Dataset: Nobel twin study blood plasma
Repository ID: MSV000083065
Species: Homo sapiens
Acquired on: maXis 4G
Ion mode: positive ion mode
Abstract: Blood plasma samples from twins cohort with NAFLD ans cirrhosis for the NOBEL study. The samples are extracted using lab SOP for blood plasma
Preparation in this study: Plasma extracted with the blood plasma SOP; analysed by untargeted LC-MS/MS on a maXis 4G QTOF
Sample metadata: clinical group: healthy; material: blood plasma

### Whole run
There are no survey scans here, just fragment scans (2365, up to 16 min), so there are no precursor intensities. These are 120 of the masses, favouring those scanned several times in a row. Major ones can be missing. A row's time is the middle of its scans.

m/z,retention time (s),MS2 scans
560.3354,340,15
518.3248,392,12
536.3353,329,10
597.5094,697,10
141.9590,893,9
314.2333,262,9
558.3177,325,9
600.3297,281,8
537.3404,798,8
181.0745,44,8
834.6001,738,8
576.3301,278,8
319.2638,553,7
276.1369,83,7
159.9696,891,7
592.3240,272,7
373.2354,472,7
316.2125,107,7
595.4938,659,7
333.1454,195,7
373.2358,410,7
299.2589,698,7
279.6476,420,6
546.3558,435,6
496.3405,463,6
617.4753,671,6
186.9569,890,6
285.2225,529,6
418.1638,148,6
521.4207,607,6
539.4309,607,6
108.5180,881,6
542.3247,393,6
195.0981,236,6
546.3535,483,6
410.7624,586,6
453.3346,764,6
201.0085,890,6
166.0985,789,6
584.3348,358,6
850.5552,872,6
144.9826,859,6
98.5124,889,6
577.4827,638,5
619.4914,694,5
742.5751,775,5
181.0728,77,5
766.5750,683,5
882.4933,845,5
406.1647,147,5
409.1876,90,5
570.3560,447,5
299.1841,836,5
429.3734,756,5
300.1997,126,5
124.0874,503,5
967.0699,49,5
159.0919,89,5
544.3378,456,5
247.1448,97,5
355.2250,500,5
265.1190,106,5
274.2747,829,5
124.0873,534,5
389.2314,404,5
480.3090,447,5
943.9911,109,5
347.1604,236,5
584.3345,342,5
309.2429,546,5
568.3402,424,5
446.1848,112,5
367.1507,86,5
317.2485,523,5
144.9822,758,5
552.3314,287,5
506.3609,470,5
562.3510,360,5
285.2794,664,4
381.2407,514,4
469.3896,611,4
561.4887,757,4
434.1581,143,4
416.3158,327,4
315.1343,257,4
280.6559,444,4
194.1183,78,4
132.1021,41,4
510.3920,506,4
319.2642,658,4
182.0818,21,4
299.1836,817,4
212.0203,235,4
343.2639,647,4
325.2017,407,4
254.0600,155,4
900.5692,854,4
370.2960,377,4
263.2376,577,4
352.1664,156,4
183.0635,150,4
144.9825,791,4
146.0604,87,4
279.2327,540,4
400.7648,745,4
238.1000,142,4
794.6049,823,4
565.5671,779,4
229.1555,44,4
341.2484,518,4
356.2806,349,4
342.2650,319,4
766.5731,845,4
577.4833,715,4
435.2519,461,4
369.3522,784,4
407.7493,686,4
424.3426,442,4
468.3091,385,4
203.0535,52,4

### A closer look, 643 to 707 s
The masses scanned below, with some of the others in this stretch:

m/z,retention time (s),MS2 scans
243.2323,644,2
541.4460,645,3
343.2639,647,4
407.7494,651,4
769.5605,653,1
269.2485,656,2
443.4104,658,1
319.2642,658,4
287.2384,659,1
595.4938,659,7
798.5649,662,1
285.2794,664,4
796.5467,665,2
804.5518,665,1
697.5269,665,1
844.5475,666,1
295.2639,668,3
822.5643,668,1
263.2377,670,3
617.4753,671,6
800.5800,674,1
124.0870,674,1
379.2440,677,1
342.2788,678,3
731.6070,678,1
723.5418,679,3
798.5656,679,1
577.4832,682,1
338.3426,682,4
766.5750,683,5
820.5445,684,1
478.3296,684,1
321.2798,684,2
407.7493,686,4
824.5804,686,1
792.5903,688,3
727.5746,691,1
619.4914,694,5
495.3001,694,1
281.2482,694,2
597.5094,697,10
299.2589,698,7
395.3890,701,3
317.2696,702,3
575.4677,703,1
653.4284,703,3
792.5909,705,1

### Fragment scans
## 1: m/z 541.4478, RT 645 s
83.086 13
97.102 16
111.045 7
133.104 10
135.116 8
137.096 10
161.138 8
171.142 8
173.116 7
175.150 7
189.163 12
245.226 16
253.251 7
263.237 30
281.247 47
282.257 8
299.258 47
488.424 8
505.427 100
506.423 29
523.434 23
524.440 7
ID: C32H61O6+; most likely C32H60O6 as [M+H]+. No structure assigned. (p = 0.73).
Annotated peaks:
- 83.086: C6H11+
- 97.102: C7H13+
- 111.045: C6H7O2+
- 135.116: C10H15+
- 137.096: C9H13O+
- 245.226: C18H29+
- 263.237: C18H31O+
- 281.247: C18H33O2+
- 299.258: C18H35O3+
- 505.427: C32H57O4+ (2 H2O lost)
- 523.434: C32H59O5+ (H2O lost)

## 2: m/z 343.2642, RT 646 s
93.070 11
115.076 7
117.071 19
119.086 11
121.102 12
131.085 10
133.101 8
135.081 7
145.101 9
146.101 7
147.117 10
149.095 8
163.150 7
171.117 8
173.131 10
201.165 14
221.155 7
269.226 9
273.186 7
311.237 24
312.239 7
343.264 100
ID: Composition C23H35O2+; not identified further. (p = 0.98).
Annotated peaks:
- 93.070: C7H9+
- 115.076: C6H11O2+
- 117.071: C9H9+
- 119.086: C9H11+
- 121.102: C9H13+
- 131.085: C10H11+
- 133.101: C10H13+
- 135.081: C9H11O+
- 145.101: C11H13+ (C12H22O2 lost)
- 147.117: C11H15+ (C12H20O2 lost)
- 149.095: C10H13O+ (C13H22O lost)
- 171.117: C13H15+ (C10H20O2 lost)
- 201.165: C15H21+ (C8H14O2 lost)
- 269.226: C20H29+ (C3H6O2 lost)
- 273.186: C18H25O2+ (C5H10 lost)
- 311.237: C22H31O+ (CH4O lost)
- 343.264: precursor

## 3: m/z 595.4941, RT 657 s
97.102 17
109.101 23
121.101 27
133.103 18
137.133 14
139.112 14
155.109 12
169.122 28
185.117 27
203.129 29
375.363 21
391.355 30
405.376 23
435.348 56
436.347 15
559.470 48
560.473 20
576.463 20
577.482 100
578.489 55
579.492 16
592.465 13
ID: Composition C36H67O6+; not identified further. (p = 0.91).
Annotated peaks:
- 97.102: C7H13+
- 109.101: C8H13+
- 121.101: C9H13+
- 137.133: C10H17+
- 139.112: C9H15O+
- 169.122: C10H17O2+
- 185.117: C10H17O3+
- 203.129: C10H19O4+
- 375.363: C26H47O+
- 435.348: C27H47O4+ (C9H20O2 lost)
- 577.482: C36H65O5+ (H2O lost)
- 578.489: C36H66O5+•

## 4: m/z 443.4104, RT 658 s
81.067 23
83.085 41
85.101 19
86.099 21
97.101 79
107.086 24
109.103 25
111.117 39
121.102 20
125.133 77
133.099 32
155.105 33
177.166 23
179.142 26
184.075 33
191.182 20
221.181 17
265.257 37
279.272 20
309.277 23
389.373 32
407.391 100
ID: Fragments with one fitting formula: 125.133 C9H17+, 111.117 C8H15+, 107.086 C8H11+, 97.101 C7H13+, 85.101 C6H13+, 83.085 C6H11+. Formula: undetermined. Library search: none.

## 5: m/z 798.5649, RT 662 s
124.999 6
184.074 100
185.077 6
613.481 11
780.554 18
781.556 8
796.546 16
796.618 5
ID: Probably PC 36:4;O, C44H80NO9P, as [M+H]+. (p = 0.80).
Annotated peaks:
- 184.074: C5H15NO4P+
- 780.554: C44H79NO8P+ (H2O lost)

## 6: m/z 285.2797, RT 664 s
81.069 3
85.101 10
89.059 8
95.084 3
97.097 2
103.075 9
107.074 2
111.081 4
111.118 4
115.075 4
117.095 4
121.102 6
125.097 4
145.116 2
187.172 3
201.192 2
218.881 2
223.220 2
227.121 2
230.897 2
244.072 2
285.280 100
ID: Composition C18H37O2+; not identified further. (p = 0.98).
Annotated peaks:
- 81.069: C6H9+
- 85.101: C6H13+
- 103.075: C5H11O2+ (C13H26 lost)
- 111.081: C7H11O+
- 111.118: C8H15+ (C10H22O2 lost)
- 115.075: C6H11O2+ (C12H26 lost)
- 121.102: C9H13+
- 125.097: C8H13O+
- 285.280: precursor

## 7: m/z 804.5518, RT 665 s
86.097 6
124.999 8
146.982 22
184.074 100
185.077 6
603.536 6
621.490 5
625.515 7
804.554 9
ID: [M+H]+ of PC 38:7, C46H78NO8P. (p = 0.92).
Annotated peaks:
- 86.097: C5H12N+
- 124.999: C2H6O4P+
- 184.074: C5H15NO4P+
- 603.536: C39H71O4+
- 621.490: C41H65O4+ (C5H14NO4P lost)
- 804.554: precursor

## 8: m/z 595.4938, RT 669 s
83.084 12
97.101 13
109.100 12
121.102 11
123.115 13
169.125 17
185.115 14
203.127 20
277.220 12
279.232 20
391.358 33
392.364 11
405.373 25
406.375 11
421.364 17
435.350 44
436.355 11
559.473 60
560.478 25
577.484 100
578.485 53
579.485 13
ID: Composition C36H67O6+; not identified further. (p = 0.91).
Annotated peaks:
- 97.101: C7H13+
- 121.102: C9H13+
- 203.127: C10H19O4+
- 279.232: C18H31O2+
- 391.358: C26H47O2+
- 405.373: C27H49O2+ (C9H18O4 lost)
- 435.350: C27H47O4+ (C9H20O2 lost)
- 559.473: C36H63O4+ (2 H2O lost)
- 577.484: C36H65O5+ (H2O lost)

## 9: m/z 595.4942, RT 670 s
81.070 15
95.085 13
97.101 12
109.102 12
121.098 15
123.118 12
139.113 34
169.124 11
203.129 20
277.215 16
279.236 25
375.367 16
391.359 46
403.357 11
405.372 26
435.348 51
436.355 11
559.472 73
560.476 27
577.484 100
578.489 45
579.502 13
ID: Tentative composition C36H67O6+. (p = 0.88).
Annotated peaks:
- 81.070: C6H9+
- 95.085: C7H11+
- 97.101: C7H13+
- 109.102: C8H13+
- 139.113: C9H15O+
- 277.215: C18H29O2+
- 391.359: C26H47O2+
- 403.357: C27H47O2+ (C9H20O4 lost)
- 405.372: C27H49O2+ (C9H18O4 lost)
- 435.348: C27H47O4+ (C9H20O2 lost)
- 436.355: C27H48O4+•
- 559.472: C36H63O4+ (2 H2O lost)
- 577.484: C36H65O5+ (H2O lost)

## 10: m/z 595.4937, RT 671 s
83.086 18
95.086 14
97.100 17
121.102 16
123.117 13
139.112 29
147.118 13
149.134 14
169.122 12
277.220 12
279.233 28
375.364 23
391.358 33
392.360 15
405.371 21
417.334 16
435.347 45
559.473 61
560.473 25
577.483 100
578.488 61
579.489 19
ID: Composition C36H67O6+; not identified further. (p = 0.91).
Annotated peaks:
- 83.086: C6H11+
- 95.086: C7H11+
- 121.102: C9H13+
- 123.117: C9H15+
- 139.112: C9H15O+
- 147.118: C11H15+
- 149.134: C11H17+
- 169.122: C10H17O2+
- 279.233: C18H31O2+
- 375.364: C26H47O+
- 391.358: C26H47O2+
- 405.371: C27H49O2+ (C9H18O4 lost)
- 435.347: C27H47O4+ (C9H20O2 lost)
- 559.473: C36H63O4+ (2 H2O lost)
- 577.483: C36H65O5+ (H2O lost)
- 578.488: C36H66O5+•

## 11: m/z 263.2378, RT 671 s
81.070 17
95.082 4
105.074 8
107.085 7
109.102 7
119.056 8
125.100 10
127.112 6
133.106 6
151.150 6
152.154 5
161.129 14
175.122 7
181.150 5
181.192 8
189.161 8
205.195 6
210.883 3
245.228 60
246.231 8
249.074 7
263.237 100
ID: Composition C18H31O+; not identified further. May be an in-source fragment. (p = 0.99).
Annotated peaks:
- 81.070: C6H9+ (C12H22O lost)
- 107.085: C8H11+ (C10H20O lost)
- 109.102: C8H13+ (C10H18O lost)
- 127.112: C8H15O+ (C10H16 lost)
- 205.195: C15H25+ (C3H6O lost)
- 245.228: C18H29+ (H2O lost)
- 263.237: precursor

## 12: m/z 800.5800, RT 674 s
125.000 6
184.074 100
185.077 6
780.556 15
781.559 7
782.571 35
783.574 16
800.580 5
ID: Probably PC 36:3;O, C44H82NO9P, as [M+H]+. This scan alone may not settle the call. (p = 0.80).
Annotated peaks:
- 125.000: C2H6O4P+
- 184.074: C5H15NO4P+
- 782.571: C44H81NO8P+ (H2O lost)
- 800.580: precursor

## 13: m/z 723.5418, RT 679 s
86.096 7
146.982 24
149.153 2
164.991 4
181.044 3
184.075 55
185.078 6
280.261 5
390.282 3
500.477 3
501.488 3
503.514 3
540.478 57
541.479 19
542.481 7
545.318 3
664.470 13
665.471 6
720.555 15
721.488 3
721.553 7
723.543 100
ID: Composition C39H77N2NaO6P+; not identified further. (p = 0.99). Class: Sphingolipids.
Annotated peaks:
- 86.096: C5H12N+
- 146.982: C2H5NaO4P+
- 280.261: C16H35NNaO+
- 390.282: C27H36NO+
- 664.470: C36H68NNaO6P+ (C3H9N lost)
- 723.543: precursor

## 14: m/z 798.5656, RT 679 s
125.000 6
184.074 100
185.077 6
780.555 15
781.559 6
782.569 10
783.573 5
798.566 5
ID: [M+H]+ of PC 36:4;O, C44H80NO9P. (p = 0.94).
Annotated peaks:
- 125.000: C2H6O4P+
- 184.074: C5H15NO4P+
- 780.555: C44H79NO8P+ (H2O lost)
- 798.566: precursor

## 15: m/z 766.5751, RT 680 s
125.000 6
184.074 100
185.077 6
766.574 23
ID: Level 3: PC O-36:5 | C44H80NO7P | [M+H]+.
Annotated peaks:
- 125.000: C2H6O4P+
- 184.074: C5H15NO4P+
- 766.574: precursor

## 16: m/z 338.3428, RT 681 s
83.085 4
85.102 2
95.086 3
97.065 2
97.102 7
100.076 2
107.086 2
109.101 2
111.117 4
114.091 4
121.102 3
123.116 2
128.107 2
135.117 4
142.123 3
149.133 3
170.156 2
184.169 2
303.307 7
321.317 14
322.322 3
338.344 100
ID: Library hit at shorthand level: FA 22:1 amide | C22H43NO | [M+H]+.
Annotated peaks:
- 83.085: C6H11+
- 85.102: C6H13+
- 95.086: C7H11+
- 97.065: C6H9O+
- 97.102: C7H13+
- 100.076: C5H10NO+
- 107.086: C8H11+
- 109.101: C8H13+
- 111.117: C8H15+
- 114.091: C6H12NO+
- 121.102: C9H13+
- 123.116: C9H15+
- 128.107: C7H14NO+
- 135.117: C10H15+
- 142.123: C8H16NO+ (C14H28 lost)
- 149.133: C11H17+
- 184.169: C11H22NO+ (C11H22 lost)
- 321.317: C22H41O+ (NH3 lost)
- 338.344: precursor

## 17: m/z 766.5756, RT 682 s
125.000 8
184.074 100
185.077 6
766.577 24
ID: Level 3: PC O-36:5 | C44H80NO7P | [M+H]+.
Annotated peaks:
- 125.000: C2H6O4P+
- 184.074: C5H15NO4P+
- 766.577: precursor

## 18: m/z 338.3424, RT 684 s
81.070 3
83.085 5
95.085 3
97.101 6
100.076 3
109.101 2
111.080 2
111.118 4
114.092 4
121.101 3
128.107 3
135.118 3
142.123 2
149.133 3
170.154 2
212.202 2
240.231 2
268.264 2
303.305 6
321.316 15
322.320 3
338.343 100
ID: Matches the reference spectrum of FA 22:1 amide: C22H43NO, ion [M+H]+.
Annotated peaks:
- 81.070: C6H9+
- 83.085: C6H11+
- 95.085: C7H11+
- 97.101: C7H13+
- 100.076: C5H10NO+
- 109.101: C8H13+
- 111.080: C7H11O+
- 111.118: C8H15+
- 114.092: C6H12NO+
- 121.101: C9H13+
- 128.107: C7H14NO+
- 135.118: C10H15+
- 142.123: C8H16NO+ (C14H28 lost)
- 149.133: C11H17+
- 170.154: C10H20NO+ (C12H24 lost)
- 212.202: C13H26NO+ (C9H18 lost)
- 268.264: C17H34NO+ (C5H10 lost)
- 303.305: C22H39+ (H2O + NH3 lost)
- 321.316: C22H41O+ (NH3 lost)
- 338.343: precursor

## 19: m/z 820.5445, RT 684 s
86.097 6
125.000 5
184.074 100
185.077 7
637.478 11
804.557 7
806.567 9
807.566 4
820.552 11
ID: Elutes with scan 14, and together they fit one molecule, C44H80NO9P, as [M+H]+ there and [M+Na]+ here. So this ion is probably C44H80NNaO9P+.
Annotated peaks:
- 86.097: C5H12N+
- 637.478: C41H66O3P+
- 820.552: precursor

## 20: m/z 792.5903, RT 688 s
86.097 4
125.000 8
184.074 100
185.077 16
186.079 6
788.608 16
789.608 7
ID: ether phosphatidylcholine; PC O-38:6; C46H82NO7P; [M+H]+. Only the total of carbons and double bonds is known.
Annotated peaks:
- 86.097: C5H12N+
- 125.000: C2H6O4P+
- 184.074: C5H15NO4P+

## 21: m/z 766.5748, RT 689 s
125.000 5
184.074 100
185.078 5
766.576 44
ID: Level 3: PC O-36:5 | C44H80NO7P | [M+H]+. Only the total of carbons and double bonds is known.
Annotated peaks:
- 125.000: C2H6O4P+
- 184.074: C5H15NO4P+
- 766.576: precursor

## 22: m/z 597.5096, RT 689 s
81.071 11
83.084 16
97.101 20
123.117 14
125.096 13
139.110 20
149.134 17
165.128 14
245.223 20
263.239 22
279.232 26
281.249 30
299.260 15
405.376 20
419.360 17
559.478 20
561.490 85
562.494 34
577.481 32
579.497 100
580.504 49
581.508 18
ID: Composition C36H69O6+; not identified further. (p = 0.98).
Annotated peaks:
- 97.101: C7H13+
- 123.117: C9H15+
- 125.096: C8H13O+
- 149.134: C11H17+
- 165.128: C11H17O+
- 279.232: C18H31O2+
- 281.249: C18H33O2+
- 561.490: C36H65O4+ (2 H2O lost)
- 579.497: C36H67O5+ (H2O lost)

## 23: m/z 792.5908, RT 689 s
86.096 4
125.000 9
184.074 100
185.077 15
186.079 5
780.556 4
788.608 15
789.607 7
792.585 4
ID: Lipid: PC O-38:6 (C46H82NO7P, [M+H]+).
Annotated peaks:
- 86.096: C5H12N+
- 125.000: C2H6O4P+
- 184.074: C5H15NO4P+
- 792.585: precursor

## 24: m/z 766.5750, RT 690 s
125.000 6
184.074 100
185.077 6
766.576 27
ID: ether phosphatidylcholine; PC O-36:5; C44H80NO7P; [M+H]+.
Annotated peaks:
- 125.000: C2H6O4P+
- 184.074: C5H15NO4P+
- 766.576: precursor

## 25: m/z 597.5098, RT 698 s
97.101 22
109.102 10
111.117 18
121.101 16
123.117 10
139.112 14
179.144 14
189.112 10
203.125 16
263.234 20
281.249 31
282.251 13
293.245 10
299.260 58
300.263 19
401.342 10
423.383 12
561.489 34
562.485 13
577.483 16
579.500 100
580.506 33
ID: Tentative composition C36H69O6+. (p = 0.80).
Annotated peaks:
- 97.101: C7H13+
- 109.102: C8H13+
- 111.117: C8H15+
- 121.101: C9H13+
- 123.117: C9H15+
- 139.112: C9H15O+
- 179.144: C12H19O+
- 189.112: C9H17O4+
- 281.249: C18H33O2+
- 299.260: C18H35O3+
- 423.383: C27H51O3+ (C9H18O3 lost)
- 561.489: C36H65O4+ (2 H2O lost)
- 579.500: C36H67O5+ (H2O lost)

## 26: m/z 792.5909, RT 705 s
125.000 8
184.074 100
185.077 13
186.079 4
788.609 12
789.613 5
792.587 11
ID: [M+H]+ of PC O-38:6, C46H82NO7P (rule-based lipid annotation). Sum composition; the individual chains are not resolved.
Annotated peaks:
- 125.000: C2H6O4P+
- 184.074: C5H15NO4P+
- 792.587: precursor

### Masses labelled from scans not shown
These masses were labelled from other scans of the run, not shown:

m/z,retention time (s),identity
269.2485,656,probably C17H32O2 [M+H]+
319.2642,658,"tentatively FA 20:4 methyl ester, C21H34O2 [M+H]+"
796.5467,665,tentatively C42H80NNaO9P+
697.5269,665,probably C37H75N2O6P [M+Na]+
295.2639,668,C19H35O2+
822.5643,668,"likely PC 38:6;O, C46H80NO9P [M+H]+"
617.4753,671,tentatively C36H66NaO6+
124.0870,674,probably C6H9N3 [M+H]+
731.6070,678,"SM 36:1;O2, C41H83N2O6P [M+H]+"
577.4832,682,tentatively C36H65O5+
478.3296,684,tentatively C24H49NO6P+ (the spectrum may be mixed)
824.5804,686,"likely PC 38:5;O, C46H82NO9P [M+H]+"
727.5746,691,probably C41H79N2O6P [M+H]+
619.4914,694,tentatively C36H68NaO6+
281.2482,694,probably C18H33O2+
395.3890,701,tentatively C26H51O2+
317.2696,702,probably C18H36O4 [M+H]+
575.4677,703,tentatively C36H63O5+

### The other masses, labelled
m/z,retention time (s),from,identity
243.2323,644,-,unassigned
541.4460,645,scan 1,probably C32H60O6 [M+H]+
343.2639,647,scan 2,C23H35O2+
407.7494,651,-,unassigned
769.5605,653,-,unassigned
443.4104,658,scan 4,unassigned
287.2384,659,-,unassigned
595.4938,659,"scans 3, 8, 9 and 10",C36H67O6+
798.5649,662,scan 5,"likely PC 36:4;O, C44H80NO9P [M+H]+"
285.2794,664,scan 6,C18H37O2+
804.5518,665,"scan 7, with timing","PC 38:7, C46H78NO8P [M+H]+, though it may just be [M+H-H2O]+ of the molecule that gives 822.5643 (likely PC 38:6;O)"
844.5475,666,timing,probably [M+Na]+ of the molecule that gives 822.5643 (likely PC 38:6;O)
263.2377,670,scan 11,C18H31O+
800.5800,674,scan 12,"likely PC 36:3;O, C44H82NO9P [M+H]+"
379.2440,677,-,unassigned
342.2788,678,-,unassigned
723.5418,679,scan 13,C39H77N2NaO6P+
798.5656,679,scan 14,"PC 36:4;O, C44H80NO9P [M+H]+"
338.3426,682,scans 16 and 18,"putatively FA 22:1 amide, C22H43NO [M+H]+, usually a lab contaminant"
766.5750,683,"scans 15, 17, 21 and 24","PC O-36:5, C44H80NO7P [M+H]+"
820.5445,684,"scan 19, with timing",probably [M+Na]+ of the molecule that gives 798.5656 (PC 36:4;O)
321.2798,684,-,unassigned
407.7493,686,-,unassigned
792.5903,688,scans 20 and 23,"PC O-38:6, C46H82NO7P [M+H]+"
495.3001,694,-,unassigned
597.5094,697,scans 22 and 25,C36H69O6+
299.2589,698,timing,probably [M+H-H2O]+ of the molecule that gives 317.2696 (C18H36O4)
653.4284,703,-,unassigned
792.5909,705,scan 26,"PC O-38:6, C46H82NO7P [M+H]+"

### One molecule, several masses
- At 668 s, 2 masses probably come from one molecule, likely PC 38:6;O (C46H80NO9P): 822.5643 [M+H]+ and 844.5475 [M+Na]+.
- At 679 s, 2 masses probably come from one molecule, PC 36:4;O (C44H80NO9P): 798.5656 [M+H]+ and 820.5445 [M+Na]+.
- At 702 s, 2 masses probably come from one molecule, C18H36O4: 317.2696 [M+H]+ and 299.2589 [M+H-H2O]+.